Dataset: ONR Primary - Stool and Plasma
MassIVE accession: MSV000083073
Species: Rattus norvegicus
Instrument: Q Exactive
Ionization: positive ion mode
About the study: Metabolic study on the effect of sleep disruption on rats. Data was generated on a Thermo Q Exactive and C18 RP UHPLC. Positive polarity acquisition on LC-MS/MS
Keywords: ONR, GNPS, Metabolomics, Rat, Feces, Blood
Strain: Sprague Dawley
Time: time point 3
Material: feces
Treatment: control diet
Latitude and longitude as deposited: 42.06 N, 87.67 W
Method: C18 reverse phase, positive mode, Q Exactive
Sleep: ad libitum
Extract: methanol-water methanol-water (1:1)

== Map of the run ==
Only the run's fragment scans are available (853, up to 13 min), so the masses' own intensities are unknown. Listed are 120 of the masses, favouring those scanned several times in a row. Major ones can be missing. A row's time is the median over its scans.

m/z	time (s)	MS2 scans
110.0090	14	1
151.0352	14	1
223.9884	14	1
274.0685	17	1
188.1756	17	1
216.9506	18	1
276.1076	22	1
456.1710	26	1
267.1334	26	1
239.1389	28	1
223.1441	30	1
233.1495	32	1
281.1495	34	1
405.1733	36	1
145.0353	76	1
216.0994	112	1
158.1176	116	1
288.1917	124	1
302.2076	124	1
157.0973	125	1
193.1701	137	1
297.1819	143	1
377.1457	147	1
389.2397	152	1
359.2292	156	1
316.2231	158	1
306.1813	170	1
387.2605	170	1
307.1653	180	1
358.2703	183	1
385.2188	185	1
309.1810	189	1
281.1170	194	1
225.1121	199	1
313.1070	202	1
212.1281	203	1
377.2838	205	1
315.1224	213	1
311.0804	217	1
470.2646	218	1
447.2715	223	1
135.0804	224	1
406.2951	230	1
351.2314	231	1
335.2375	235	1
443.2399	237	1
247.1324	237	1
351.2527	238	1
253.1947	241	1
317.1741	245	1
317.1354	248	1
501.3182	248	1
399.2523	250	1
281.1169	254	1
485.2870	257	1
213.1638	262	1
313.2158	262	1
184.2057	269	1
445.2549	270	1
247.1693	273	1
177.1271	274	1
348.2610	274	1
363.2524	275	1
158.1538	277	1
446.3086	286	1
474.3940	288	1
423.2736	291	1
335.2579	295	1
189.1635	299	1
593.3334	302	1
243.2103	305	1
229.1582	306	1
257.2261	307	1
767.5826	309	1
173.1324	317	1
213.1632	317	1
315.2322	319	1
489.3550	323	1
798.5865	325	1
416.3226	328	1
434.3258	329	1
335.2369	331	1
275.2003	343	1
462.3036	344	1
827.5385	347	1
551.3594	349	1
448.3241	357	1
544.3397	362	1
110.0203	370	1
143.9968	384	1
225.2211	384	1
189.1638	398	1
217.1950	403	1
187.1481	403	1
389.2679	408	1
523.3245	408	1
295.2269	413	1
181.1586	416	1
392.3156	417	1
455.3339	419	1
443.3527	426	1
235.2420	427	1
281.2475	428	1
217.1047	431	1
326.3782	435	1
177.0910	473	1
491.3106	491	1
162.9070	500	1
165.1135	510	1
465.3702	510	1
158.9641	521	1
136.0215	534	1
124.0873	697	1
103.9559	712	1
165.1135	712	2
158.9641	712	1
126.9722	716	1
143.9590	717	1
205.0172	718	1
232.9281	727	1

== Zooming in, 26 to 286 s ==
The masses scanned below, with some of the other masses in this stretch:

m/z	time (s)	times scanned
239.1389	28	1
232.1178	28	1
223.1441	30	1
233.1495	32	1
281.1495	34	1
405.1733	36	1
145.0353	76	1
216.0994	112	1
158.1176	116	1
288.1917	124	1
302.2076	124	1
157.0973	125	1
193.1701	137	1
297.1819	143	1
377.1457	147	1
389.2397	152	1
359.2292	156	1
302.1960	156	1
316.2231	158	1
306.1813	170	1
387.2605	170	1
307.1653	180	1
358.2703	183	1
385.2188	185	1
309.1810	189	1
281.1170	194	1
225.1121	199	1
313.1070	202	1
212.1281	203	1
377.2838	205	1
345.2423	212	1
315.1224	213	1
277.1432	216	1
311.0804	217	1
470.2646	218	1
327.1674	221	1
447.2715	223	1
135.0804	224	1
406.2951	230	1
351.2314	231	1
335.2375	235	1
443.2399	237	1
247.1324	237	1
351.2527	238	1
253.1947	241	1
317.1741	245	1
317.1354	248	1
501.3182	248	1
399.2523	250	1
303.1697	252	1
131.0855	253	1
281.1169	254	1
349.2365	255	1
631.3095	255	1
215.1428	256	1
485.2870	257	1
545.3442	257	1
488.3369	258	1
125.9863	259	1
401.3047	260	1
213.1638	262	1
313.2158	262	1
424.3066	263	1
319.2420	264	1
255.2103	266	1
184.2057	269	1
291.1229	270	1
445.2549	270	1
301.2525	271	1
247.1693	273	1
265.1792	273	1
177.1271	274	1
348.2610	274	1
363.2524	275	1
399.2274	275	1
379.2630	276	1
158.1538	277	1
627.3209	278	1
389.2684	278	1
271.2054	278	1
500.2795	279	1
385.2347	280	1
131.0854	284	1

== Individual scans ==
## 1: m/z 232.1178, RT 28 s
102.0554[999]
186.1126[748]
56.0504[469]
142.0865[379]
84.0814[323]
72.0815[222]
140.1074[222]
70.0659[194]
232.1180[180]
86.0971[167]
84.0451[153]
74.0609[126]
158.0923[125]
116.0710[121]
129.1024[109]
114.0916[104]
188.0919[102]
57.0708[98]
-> Ion C10H18NO5+, likely [M+H]+ of C10H17NO5; structure open. Confidence 0.95.
Candidates for C10H17NO5 [M+H]+, with the chance of each:
CCC(C)C(=O)C(=O)NC(C(=O)O)C(C)O (in silico) 0.06
CC(C)CC(=O)C(=O)NC(C(=O)O)C(C)O (in silico) 0.04
not listed 0.90
Peaks:
56.0504 C3H6N+
57.0708 C4H9+
70.0659 C4H8N+
72.0815 C4H10N+
74.0609 C3H8NO+
84.0451 C4H6NO+
84.0814 C5H10N+
86.0971 C5H12N+
102.0554 C4H8NO2+
114.0916 C6H12NO+
116.0710 C5H10NO2+
140.1074 C8H14NO+ (C2H4O4 lost)
142.0865 C7H12NO2+ (C3H6O3 lost)
186.1126 C9H16NO3+ (CH2O2 lost)
188.0919 C8H14NO4+ (C2H4O lost)
232.1180 C10H18NO5+ (precursor)

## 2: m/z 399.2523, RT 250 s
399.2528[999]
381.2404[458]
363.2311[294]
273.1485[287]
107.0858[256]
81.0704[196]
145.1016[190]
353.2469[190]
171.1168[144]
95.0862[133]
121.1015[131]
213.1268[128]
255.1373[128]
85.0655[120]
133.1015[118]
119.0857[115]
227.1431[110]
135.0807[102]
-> The ion is C25H35O4+. Confidence 1.00.
Peaks:
81.0704 C6H9+
85.0655 C5H9O+
95.0862 C7H11+
107.0858 C8H11+
119.0857 C9H11+
121.1015 C9H13+
133.1015 C10H13+
135.0807 C9H11O+
145.1016 C11H13+
171.1168 C13H15+
213.1268 C15H17O+
227.1431 C16H19O+
273.1485 C17H21O3+
353.2469 C24H33O2+ (CH2O2 lost)
363.2311 C25H31O2+ (2 H2O lost)
399.2528 C25H35O4+ (precursor)

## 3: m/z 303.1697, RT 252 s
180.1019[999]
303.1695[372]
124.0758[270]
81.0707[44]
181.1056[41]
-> Tentative composition C17H23N2O3+. Confidence 0.53.
Peaks:
81.0707 C6H9+
124.0758 C7H10NO+
180.1019 C10H14NO2+
303.1695 C17H23N2O3+ (precursor)

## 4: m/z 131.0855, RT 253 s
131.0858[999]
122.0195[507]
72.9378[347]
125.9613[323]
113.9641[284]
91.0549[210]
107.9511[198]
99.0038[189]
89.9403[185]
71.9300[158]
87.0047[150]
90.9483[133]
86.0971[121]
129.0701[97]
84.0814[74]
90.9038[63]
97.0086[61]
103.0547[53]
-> Precursor loses C2H4 to 103.0547. Fragments with one fitting formula: 129.0701 C10H9+, 103.0547 C8H7+, 91.0549 C7H7+. Possible markers: 91.0549 (benzyl or tropylium). Formula: undetermined. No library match.

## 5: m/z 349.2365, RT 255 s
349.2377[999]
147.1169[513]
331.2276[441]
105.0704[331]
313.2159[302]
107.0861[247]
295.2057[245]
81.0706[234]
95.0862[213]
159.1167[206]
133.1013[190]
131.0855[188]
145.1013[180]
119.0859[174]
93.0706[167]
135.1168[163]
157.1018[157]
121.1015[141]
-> [M+H]+ of C21H32O4; a weak lead is Alfadolone, CC12CC(=O)C3C(CCC4CC(O)CCC43C)C1CCC2C(=O)CO or something close to it. Confidence 0.68.
Candidates for C21H32O4 [M+H]+, with the chance of each:
Alfadolone, CC12CC(=O)C3C(CCC4CC(O)CCC43C)C1CCC2C(=O)CO 0.23
CC(=O)C1(O)CCC2C3CCC4CC(O)CCC4(C)C3C(=O)CC21C 0.20
CC(=O)C1CCC2C3CCC4CC(O)C(O)CC4(C)C3C(=O)CC12C 0.07
not listed 0.50
Peaks:
81.0706 C6H9+
93.0706 C7H9+
95.0862 C7H11+
105.0704 C8H9+
107.0861 C8H11+
119.0859 C9H11+
121.1015 C9H13+
131.0855 C10H11+
133.1013 C10H13+
135.1168 C10H15+
145.1013 C11H13+
147.1169 C11H15+
157.1018 C12H13+
159.1167 C12H15+
295.2057 C21H27O+ (3 H2O lost)
313.2159 C21H29O2+ (2 H2O lost)
331.2276 C21H31O3+ (H2O lost)
349.2377 C21H33O4+ (precursor)

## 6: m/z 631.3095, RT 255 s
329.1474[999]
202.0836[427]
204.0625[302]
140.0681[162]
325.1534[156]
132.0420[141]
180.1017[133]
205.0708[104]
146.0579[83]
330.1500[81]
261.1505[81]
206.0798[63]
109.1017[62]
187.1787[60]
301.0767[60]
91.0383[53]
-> Tentative composition C33H44N4NaO7+. Confidence 0.51.
Candidates for C33H44N4O7 [M+Na]+, with the chance of each:
CCC1=C(C)C(Cc2[nH]c(Cc3[nH]c(CC4NC(=O)C(C)=C4CCO)c(C)c3CCC(=O)O)c(CCC(=O)O)c2C)NC1=O 0.25
not listed 0.75
Peaks:
91.0383 C3H7O3+
109.1017 C8H13+
132.0420 C6H7NNaO+
140.0681 C5H11NNaO2+
146.0579 C7H9NNaO+
180.1017 C10H14NO2+
206.0798 C9H13NNaO3+
325.1534 C17H22N2NaO3+

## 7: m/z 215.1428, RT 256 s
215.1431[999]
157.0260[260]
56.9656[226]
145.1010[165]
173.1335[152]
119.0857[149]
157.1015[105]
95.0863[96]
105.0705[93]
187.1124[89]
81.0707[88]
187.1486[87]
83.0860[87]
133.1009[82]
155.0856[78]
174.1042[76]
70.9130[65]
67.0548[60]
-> The ion is C15H19O+. Confidence 0.94.
Candidates for C15H20O2 [M+H-H2O]+, with the chance of each:
C=C1C(=O)OC2CC3(C)CCCC(=C)C3CC12 0.21
Frullanolide, C=C1C(=O)OC2C3=C(C)CCCC3(C)CCC12 0.07
not listed 0.72
Peaks:
67.0548 C5H7+
81.0707 C6H9+
83.0860 C6H11+
95.0863 C7H11+
105.0705 C8H9+
119.0857 C9H11+ (C6H8O lost)
133.1009 C10H13+ (C5H6O lost)
145.1010 C11H13+ (C4H6O lost)
155.0856 C12H11+ (C3H8O lost)
157.1015 C12H13+ (C3H6O lost)
173.1335 C13H17+ (C2H2O lost)
174.1042 C12H14O+•
187.1124 C13H15O+ (C2H4 lost)
187.1486 C14H19+ (CO lost)
215.1431 C15H19O+ (precursor)

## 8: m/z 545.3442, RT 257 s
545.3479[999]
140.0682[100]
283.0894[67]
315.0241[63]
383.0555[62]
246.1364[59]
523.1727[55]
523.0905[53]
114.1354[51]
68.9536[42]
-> The ion is C30H50NaO7+. This scan alone may not settle the call.

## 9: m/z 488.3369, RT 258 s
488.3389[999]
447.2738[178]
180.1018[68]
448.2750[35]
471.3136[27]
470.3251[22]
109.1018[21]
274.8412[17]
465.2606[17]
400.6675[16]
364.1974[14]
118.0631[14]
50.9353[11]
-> Tentative composition C29H46NO5+. This scan alone may not settle the call.

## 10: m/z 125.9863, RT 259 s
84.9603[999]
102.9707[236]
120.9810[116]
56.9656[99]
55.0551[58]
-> Reads as calcium adduct ion (CaC3H4NO2+). Confidence 0.65.

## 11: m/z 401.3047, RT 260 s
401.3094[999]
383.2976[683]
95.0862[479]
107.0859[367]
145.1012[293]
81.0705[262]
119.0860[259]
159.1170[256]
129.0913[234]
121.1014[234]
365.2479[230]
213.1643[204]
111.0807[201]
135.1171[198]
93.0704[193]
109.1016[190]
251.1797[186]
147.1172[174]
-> Fragments with one fitting formula: 159.1170 C12H15+, 147.1172 C11H15+, 145.1012 C11H13+, 135.1171 C10H15+, 129.0913 C7H13O2+, 121.1014 C9H13+, 119.0860 C9H11+, 111.0807 C7H11O+, 109.1016 C8H13+, 107.0859 C8H11+, 95.0862 C7H11+, 93.0704 C7H9+, 81.0705 C6H9+. Formula: undetermined. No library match.

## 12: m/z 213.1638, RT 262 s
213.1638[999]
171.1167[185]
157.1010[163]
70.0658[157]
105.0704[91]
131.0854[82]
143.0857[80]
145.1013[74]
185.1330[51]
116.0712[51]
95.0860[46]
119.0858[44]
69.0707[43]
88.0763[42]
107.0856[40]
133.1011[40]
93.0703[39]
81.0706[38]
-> Precursor loses C2H4 to 185.1330, C3H6 to 171.1167, C4H8 to 157.1010, C5H8 to 145.1013. Fragments with one fitting formula: 171.1167 C13H15+, 157.1010 C12H13+, 145.1013 C11H13+, 143.0857 C11H11+, 133.1011 C10H13+, 131.0854 C10H11+, 119.0858 C9H11+, 107.0856 C8H11+, 105.0704 C8H9+, 95.0860 C7H11+, 93.0703 C7H9+, 81.0706 C6H9+, 69.0707 C5H9+. Formula: undetermined. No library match.

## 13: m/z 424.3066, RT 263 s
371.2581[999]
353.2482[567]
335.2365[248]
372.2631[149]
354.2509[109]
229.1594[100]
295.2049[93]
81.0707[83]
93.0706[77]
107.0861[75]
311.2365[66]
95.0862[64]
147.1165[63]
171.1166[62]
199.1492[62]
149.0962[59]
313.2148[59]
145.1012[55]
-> Likely 3-Dehydrocholic acid, CC(CCC(=O)O)C1CCC2C3C(O)CC4CC(=O)CCC4(C)C3CC(O)C12C or a close isomer (C24H38O5, [M+NH4]+). Confidence 0.84.
Candidates for C24H38O5 [M+NH4]+, with the chance of each:
3-Dehydrocholic acid, CC(CCC(=O)O)C1CCC2C3C(O)CC4CC(=O)CCC4(C)C3CC(O)C12C 0.37
not listed 0.63
Peaks:
81.0707 C6H9+
93.0706 C7H9+
95.0862 C7H11+
107.0861 C8H11+
145.1012 C11H13+
147.1165 C11H15+
149.0962 C10H13O+
171.1166 C13H15+
199.1492 C15H19+
229.1594 C16H21O+
311.2365 C22H31O+
335.2365 C24H31O+
353.2482 C24H33O2+
371.2581 C24H35O3+ (2 H2O + NH3 lost)

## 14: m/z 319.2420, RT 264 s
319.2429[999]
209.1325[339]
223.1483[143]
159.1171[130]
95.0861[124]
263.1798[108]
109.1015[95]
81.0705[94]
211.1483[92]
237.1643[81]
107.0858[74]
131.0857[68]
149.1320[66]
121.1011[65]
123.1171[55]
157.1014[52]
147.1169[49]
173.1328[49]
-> Tentative composition C24H31+. This scan alone may not settle the call. Confidence 0.75.
Peaks:
81.0705 C6H9+
95.0861 C7H11+
107.0858 C8H11+
109.1015 C8H13+
121.1011 C9H13+
123.1171 C9H15+
131.0857 C10H11+
147.1169 C11H15+
149.1320 C11H17+
157.1014 C12H13+
159.1171 C12H15+
173.1328 C13H17+
209.1325 C16H17+
211.1483 C16H19+
223.1483 C17H19+ (C7H12 lost)
237.1643 C18H21+ (C6H10 lost)
263.1798 C20H23+ (C4H8 lost)
319.2429 C24H31+ (precursor)

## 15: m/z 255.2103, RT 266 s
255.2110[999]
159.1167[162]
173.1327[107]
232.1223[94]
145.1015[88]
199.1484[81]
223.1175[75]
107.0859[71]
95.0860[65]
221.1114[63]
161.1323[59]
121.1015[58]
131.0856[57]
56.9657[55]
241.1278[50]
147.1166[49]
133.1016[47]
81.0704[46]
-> Tentative composition C19H27+. Confidence 0.78.
Peaks:
81.0704 C6H9+
95.0860 C7H11+
107.0859 C8H11+
121.1015 C9H13+
131.0856 C10H11+
133.1016 C10H13+
145.1015 C11H13+
147.1166 C11H15+
159.1167 C12H15+ (C7H12 lost)
161.1323 C12H17+ (C7H10 lost)
173.1327 C13H17+ (C6H10 lost)
199.1484 C15H19+ (C4H8 lost)
255.2110 C19H27+ (precursor)

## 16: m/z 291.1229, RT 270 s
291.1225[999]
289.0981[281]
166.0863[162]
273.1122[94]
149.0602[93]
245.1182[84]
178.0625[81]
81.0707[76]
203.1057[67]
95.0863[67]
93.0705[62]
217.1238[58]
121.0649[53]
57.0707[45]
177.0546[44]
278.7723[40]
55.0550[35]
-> Reads as metal adduct ion. Confidence 0.51.

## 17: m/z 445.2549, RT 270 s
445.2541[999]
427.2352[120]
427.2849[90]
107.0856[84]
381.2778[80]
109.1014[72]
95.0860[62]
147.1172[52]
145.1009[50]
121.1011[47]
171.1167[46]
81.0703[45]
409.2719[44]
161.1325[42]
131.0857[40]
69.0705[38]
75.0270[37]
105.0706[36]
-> Fragments with one fitting formula: 171.1167 C13H15+, 161.1325 C12H17+, 147.1172 C11H15+, 145.1009 C11H13+, 131.0857 C10H11+, 121.1011 C9H13+, 109.1014 C8H13+, 107.0856 C8H11+, 105.0706 C8H9+, 95.0860 C7H11+, 81.0703 C6H9+, 69.0705 C5H9+. Formula: undetermined. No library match.

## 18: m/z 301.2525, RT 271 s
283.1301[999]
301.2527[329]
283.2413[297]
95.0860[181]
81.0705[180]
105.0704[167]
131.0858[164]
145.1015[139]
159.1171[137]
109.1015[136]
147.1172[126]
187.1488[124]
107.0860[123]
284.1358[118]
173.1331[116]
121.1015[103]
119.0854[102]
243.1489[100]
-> The ion is C21H33O+. Confidence 0.98.
Candidates for C21H32O [M+H]+, with the chance of each:
CC12CCC3C(CCC4CC5(CC5)CCC43C)C1CCC2=O 0.10
C=CC1CCC2C3CCC4CC(=O)CCC4(C)C3CCC12C 0.09
Allylestrenol, C=CCC1(O)CCC2C3CCC4=CCCCC4C3CCC21C 0.08
CC1CCC2(C)C(=CCC3C4CC(C)C(=O)C4(C)CCC32)C1 0.04
not listed 0.69
Peaks:
81.0705 C6H9+
95.0860 C7H11+
105.0704 C8H9+
107.0860 C8H11+
109.1015 C8H13+
119.0854 C9H11+
121.1015 C9H13+
131.0858 C10H11+
145.1015 C11H13+
147.1172 C11H15+
159.1171 C12H15+
173.1331 C13H17+
187.1488 C14H19+
301.2527 C21H33O+ (precursor)

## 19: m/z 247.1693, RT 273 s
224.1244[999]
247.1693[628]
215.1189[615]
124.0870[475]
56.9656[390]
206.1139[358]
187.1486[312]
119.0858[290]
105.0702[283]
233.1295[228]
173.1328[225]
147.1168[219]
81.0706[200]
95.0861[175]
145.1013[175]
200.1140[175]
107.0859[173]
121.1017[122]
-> The ion is C16H23O2+.

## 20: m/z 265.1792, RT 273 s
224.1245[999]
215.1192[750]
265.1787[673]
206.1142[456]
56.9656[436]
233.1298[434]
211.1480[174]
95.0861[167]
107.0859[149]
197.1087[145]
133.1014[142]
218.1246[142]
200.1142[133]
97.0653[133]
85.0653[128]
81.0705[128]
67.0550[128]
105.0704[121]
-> Precursor loses 3 H2O to 211.1480. Fragments with one fitting formula: 133.1014 C10H13+, 107.0859 C8H11+, 105.0704 C8H9+, 97.0653 C6H9O+, 95.0861 C7H11+, 85.0653 C5H9O+, 81.0705 C6H9+, 67.0550 C5H7+. Formula: undetermined. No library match.

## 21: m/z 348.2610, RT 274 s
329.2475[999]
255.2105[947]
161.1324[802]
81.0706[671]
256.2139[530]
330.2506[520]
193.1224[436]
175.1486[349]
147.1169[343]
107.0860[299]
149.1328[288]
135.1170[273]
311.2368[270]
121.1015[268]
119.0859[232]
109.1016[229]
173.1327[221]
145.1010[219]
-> Precursor loses H2O to 330.2506. Fragments with one fitting formula: 149.1328 C11H17+, 147.1169 C11H15+, 145.1010 C11H13+, 135.1170 C10H15+, 121.1015 C9H13+, 119.0859 C9H11+, 109.1016 C8H13+, 107.0860 C8H11+, 81.0706 C6H9+. Formula: undetermined. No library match.

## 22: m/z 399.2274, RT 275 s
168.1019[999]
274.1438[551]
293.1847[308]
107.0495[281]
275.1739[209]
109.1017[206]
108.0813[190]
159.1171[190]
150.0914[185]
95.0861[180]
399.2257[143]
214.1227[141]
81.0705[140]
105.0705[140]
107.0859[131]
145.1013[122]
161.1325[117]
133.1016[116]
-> Fragments with one fitting formula: 161.1325 C12H17+, 159.1171 C12H15+, 150.0914 C9H12NO+, 145.1013 C11H13+, 133.1016 C10H13+, 109.1017 C8H13+, 108.0813 C7H10N+, 107.0859 C8H11+, 107.0495 C7H7O+, 105.0705 C8H9+, 95.0861 C7H11+, 81.0705 C6H9+. Formula: undetermined. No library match.

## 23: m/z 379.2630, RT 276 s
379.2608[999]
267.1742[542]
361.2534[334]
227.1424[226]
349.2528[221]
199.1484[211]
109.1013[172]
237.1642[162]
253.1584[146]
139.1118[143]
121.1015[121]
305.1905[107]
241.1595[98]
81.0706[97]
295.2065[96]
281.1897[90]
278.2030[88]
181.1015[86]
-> Precursor loses H2O to 361.2534, CH2O to 349.2528. Fragments with one fitting formula: 139.1118 C9H15O+, 121.1015 C9H13+, 109.1013 C8H13+, 81.0706 C6H9+. Formula: undetermined. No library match.

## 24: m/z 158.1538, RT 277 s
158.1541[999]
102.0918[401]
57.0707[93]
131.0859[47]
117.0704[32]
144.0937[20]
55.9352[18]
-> Ion C9H20NO+, likely [M+H]+ of C9H19NO; structure open. This scan alone may not settle the call. Confidence 0.79.
Peaks:
57.0707 C4H9+
102.0918 C5H12NO+ (C4H8 lost)
158.1541 C9H20NO+ (precursor)

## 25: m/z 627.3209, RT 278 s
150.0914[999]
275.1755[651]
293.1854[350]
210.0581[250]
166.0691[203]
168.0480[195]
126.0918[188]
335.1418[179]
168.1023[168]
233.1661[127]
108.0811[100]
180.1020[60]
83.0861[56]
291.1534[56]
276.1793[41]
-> Ion C33H47N4O6S+, likely [M+H]+ of C33H46N4O6S; structure open. Confidence 0.81.
Peaks:
83.0861 C6H11+
108.0811 C7H10N+
126.0918 C7H12NO+
150.0914 C9H12NO+
166.0691 C9H12NS+
168.0480 C8H10NOS+
168.1023 C9H14NO2+
180.1020 C10H14NO2+
210.0581 C10H12NO2S+
233.1661 C14H21N2O+
275.1755 C16H23N2O2+
291.1534 C16H23N2OS+
293.1854 C16H25N2O3+
335.1418 C17H23N2O3S+

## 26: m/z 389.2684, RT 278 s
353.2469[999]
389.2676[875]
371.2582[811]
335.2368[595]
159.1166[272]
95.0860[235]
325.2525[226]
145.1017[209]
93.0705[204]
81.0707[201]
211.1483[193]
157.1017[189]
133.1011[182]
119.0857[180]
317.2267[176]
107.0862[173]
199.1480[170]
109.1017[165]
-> Ion C24H37O4+, likely [M+H-2H2O]+ of C24H40O6; structure open. Confidence 0.82. Class: Steroids and steroid derivatives.
Candidates, with the chance of each:
3beta,7alpha,12alpha-Trihydroxychol-5-en-24-oic Acid, CC(CCC(=O)O)C1CCC2C3C(O)C=C4CC(O)CCC4(C)C3CC(O)C12C as [M+H-H2O]+ 0.11
CC(CCC(=O)O)C1CCC2C3C(O)C(O)C4CC(O)CCC4(C)C3CC(O)C12C as [M+H-2H2O]+ 0.05
CC(CCC(=O)O)C1CCC2C3C(=O)C(O)C4CC(O)CCC4(C)C3CCC12C as [M+H-H2O]+ 0.04
not listed 0.80
Peaks:
81.0707 C6H9+
93.0705 C7H9+
95.0860 C7H11+
107.0862 C8H11+
109.1017 C8H13+
119.0857 C9H11+
133.1011 C10H13+
145.1017 C11H13+
157.1017 C12H13+
159.1166 C12H15+
199.1480 C15H19+
211.1483 C16H19+
317.2267 C24H29+
325.2525 C23H33O+ (CH2O2 + H2O lost)
335.2368 C24H31O+ (3 H2O lost)
353.2469 C24H33O2+ (2 H2O lost)
371.2582 C24H35O3+ (H2O lost)
389.2676 C24H37O4+ (precursor)

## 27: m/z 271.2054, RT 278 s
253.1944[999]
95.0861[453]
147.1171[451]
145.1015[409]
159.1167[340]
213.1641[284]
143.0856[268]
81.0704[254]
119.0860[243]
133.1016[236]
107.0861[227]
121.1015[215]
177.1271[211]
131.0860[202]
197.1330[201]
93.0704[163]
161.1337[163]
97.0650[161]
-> The ion is C19H27O+. Confidence 1.00.
Peaks:
81.0704 C6H9+
93.0704 C7H9+
95.0861 C7H11+
97.0650 C6H9O+
107.0861 C8H11+
119.0860 C9H11+
121.1015 C9H13+
131.0860 C10H11+
133.1016 C10H13+
143.0856 C11H11+
145.1015 C11H13+
147.1171 C11H15+
159.1167 C12H15+
161.1337 C12H17+
177.1271 C12H17O+ (C7H10 lost)
197.1330 C15H17+ (C4H10O lost)
213.1641 C16H21+ (C3H6O lost)

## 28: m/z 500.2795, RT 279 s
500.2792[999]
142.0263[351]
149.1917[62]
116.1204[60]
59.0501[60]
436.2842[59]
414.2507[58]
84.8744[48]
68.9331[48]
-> Ion C27H43NNaO4S+, likely [M+Na]+ of C27H43NO4S; structure open. This ion alone may not settle the call. Confidence 0.84.
Peaks:
59.0501 C3H7O+
142.0263 C7H5NNaO+
436.2842 C26H39NNaO3+ (CH4OS lost)
500.2792 C27H43NNaO4S+ (precursor)

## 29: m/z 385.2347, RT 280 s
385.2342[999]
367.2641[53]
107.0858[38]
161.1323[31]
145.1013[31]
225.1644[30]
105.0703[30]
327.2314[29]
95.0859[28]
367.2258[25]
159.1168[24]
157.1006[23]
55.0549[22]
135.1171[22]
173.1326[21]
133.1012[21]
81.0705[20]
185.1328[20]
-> Tentative composition C22H34NaO4+. Confidence 0.66.
Peaks:
55.0549 C4H7+
81.0705 C6H9+
95.0859 C7H11+
105.0703 C8H9+
107.0858 C8H11+
133.1012 C10H13+
135.1171 C10H15+
145.1013 C11H13+
157.1006 C12H13+
159.1168 C12H15+
161.1323 C12H17+
173.1326 C13H17+
185.1328 C14H17+
225.1644 C17H21+
367.2258 C22H32NaO3+ (H2O lost)
385.2342 C22H34NaO4+ (precursor)

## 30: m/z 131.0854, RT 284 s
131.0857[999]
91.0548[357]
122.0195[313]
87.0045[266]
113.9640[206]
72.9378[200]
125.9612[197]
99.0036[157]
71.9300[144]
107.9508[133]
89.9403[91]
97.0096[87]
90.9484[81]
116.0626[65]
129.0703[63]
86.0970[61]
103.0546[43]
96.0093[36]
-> Precursor loses C2H4 to 103.0546. Fragments with one fitting formula: 129.0703 C10H9+, 103.0546 C8H7+, 91.0548 C7H7+. Possible markers: 91.0548 (benzyl or tropylium). Formula: undetermined. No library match.

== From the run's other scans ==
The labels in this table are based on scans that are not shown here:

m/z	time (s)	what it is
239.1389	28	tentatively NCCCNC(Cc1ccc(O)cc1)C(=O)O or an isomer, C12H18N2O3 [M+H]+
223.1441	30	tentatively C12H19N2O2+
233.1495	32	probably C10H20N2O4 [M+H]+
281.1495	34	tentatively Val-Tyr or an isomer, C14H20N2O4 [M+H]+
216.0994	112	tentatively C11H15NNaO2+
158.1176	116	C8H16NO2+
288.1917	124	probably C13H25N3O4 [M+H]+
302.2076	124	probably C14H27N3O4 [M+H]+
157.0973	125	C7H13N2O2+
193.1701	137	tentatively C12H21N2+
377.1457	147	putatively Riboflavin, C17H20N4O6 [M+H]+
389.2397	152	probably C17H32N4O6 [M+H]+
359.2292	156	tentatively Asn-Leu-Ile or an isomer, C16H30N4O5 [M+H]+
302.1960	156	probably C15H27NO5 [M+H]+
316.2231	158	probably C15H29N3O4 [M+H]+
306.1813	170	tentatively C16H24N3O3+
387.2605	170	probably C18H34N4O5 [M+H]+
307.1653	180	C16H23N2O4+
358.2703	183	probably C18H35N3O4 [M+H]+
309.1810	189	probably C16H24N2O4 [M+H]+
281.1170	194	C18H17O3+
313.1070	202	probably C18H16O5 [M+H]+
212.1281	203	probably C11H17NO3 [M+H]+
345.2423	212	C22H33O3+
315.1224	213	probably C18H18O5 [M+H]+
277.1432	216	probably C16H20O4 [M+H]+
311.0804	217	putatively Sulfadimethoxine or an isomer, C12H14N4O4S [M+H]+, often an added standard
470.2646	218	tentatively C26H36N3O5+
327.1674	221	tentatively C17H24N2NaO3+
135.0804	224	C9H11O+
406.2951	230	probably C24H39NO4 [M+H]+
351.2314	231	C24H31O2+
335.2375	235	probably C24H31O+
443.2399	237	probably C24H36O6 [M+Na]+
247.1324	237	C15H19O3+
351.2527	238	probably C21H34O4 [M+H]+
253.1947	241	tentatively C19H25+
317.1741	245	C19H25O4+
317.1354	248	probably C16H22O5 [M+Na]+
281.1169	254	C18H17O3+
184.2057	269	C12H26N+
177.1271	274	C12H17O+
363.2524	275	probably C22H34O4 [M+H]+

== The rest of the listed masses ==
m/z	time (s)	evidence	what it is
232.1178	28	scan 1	probably C10H17NO5 [M+H]+
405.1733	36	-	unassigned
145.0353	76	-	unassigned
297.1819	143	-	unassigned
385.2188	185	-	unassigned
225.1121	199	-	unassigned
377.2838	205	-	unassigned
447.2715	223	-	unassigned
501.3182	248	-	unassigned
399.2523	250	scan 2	C25H35O4+
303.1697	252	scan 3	tentatively C17H23N2O3+
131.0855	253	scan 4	unassigned
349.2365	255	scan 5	tentatively Alfadolone or an isomer, C21H32O4 [M+H]+
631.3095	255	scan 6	tentatively C33H44N4NaO7+
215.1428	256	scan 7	C15H19O+
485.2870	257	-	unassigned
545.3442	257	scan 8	probably C30H50NaO7+
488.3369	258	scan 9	tentatively C29H46NO5+
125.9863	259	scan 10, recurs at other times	probably a calcium adduct ion (perhaps background, or a peak's tail)
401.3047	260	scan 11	unassigned
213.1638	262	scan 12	unassigned
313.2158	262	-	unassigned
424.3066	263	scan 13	likely 3-Dehydrocholic acid or an isomer, C24H38O5 [M+NH4]+
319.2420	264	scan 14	tentatively C24H31+
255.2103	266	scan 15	tentatively C19H27+
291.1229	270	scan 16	probably a metal adduct ion
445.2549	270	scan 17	unassigned
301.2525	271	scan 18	C21H33O+
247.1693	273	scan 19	probably C16H23O2+
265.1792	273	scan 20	unassigned
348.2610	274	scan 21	unassigned
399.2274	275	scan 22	unassigned
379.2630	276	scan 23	unassigned
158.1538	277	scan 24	probably C9H19NO [M+H]+
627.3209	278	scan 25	probably C33H46N4O6S [M+H]+
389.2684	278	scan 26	probably C24H40O6 [M+H-2H2O]+
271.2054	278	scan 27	C19H27O+
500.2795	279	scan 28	probably C27H43NO4S [M+Na]+
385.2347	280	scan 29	tentatively C22H34NaO4+
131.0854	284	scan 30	unassigned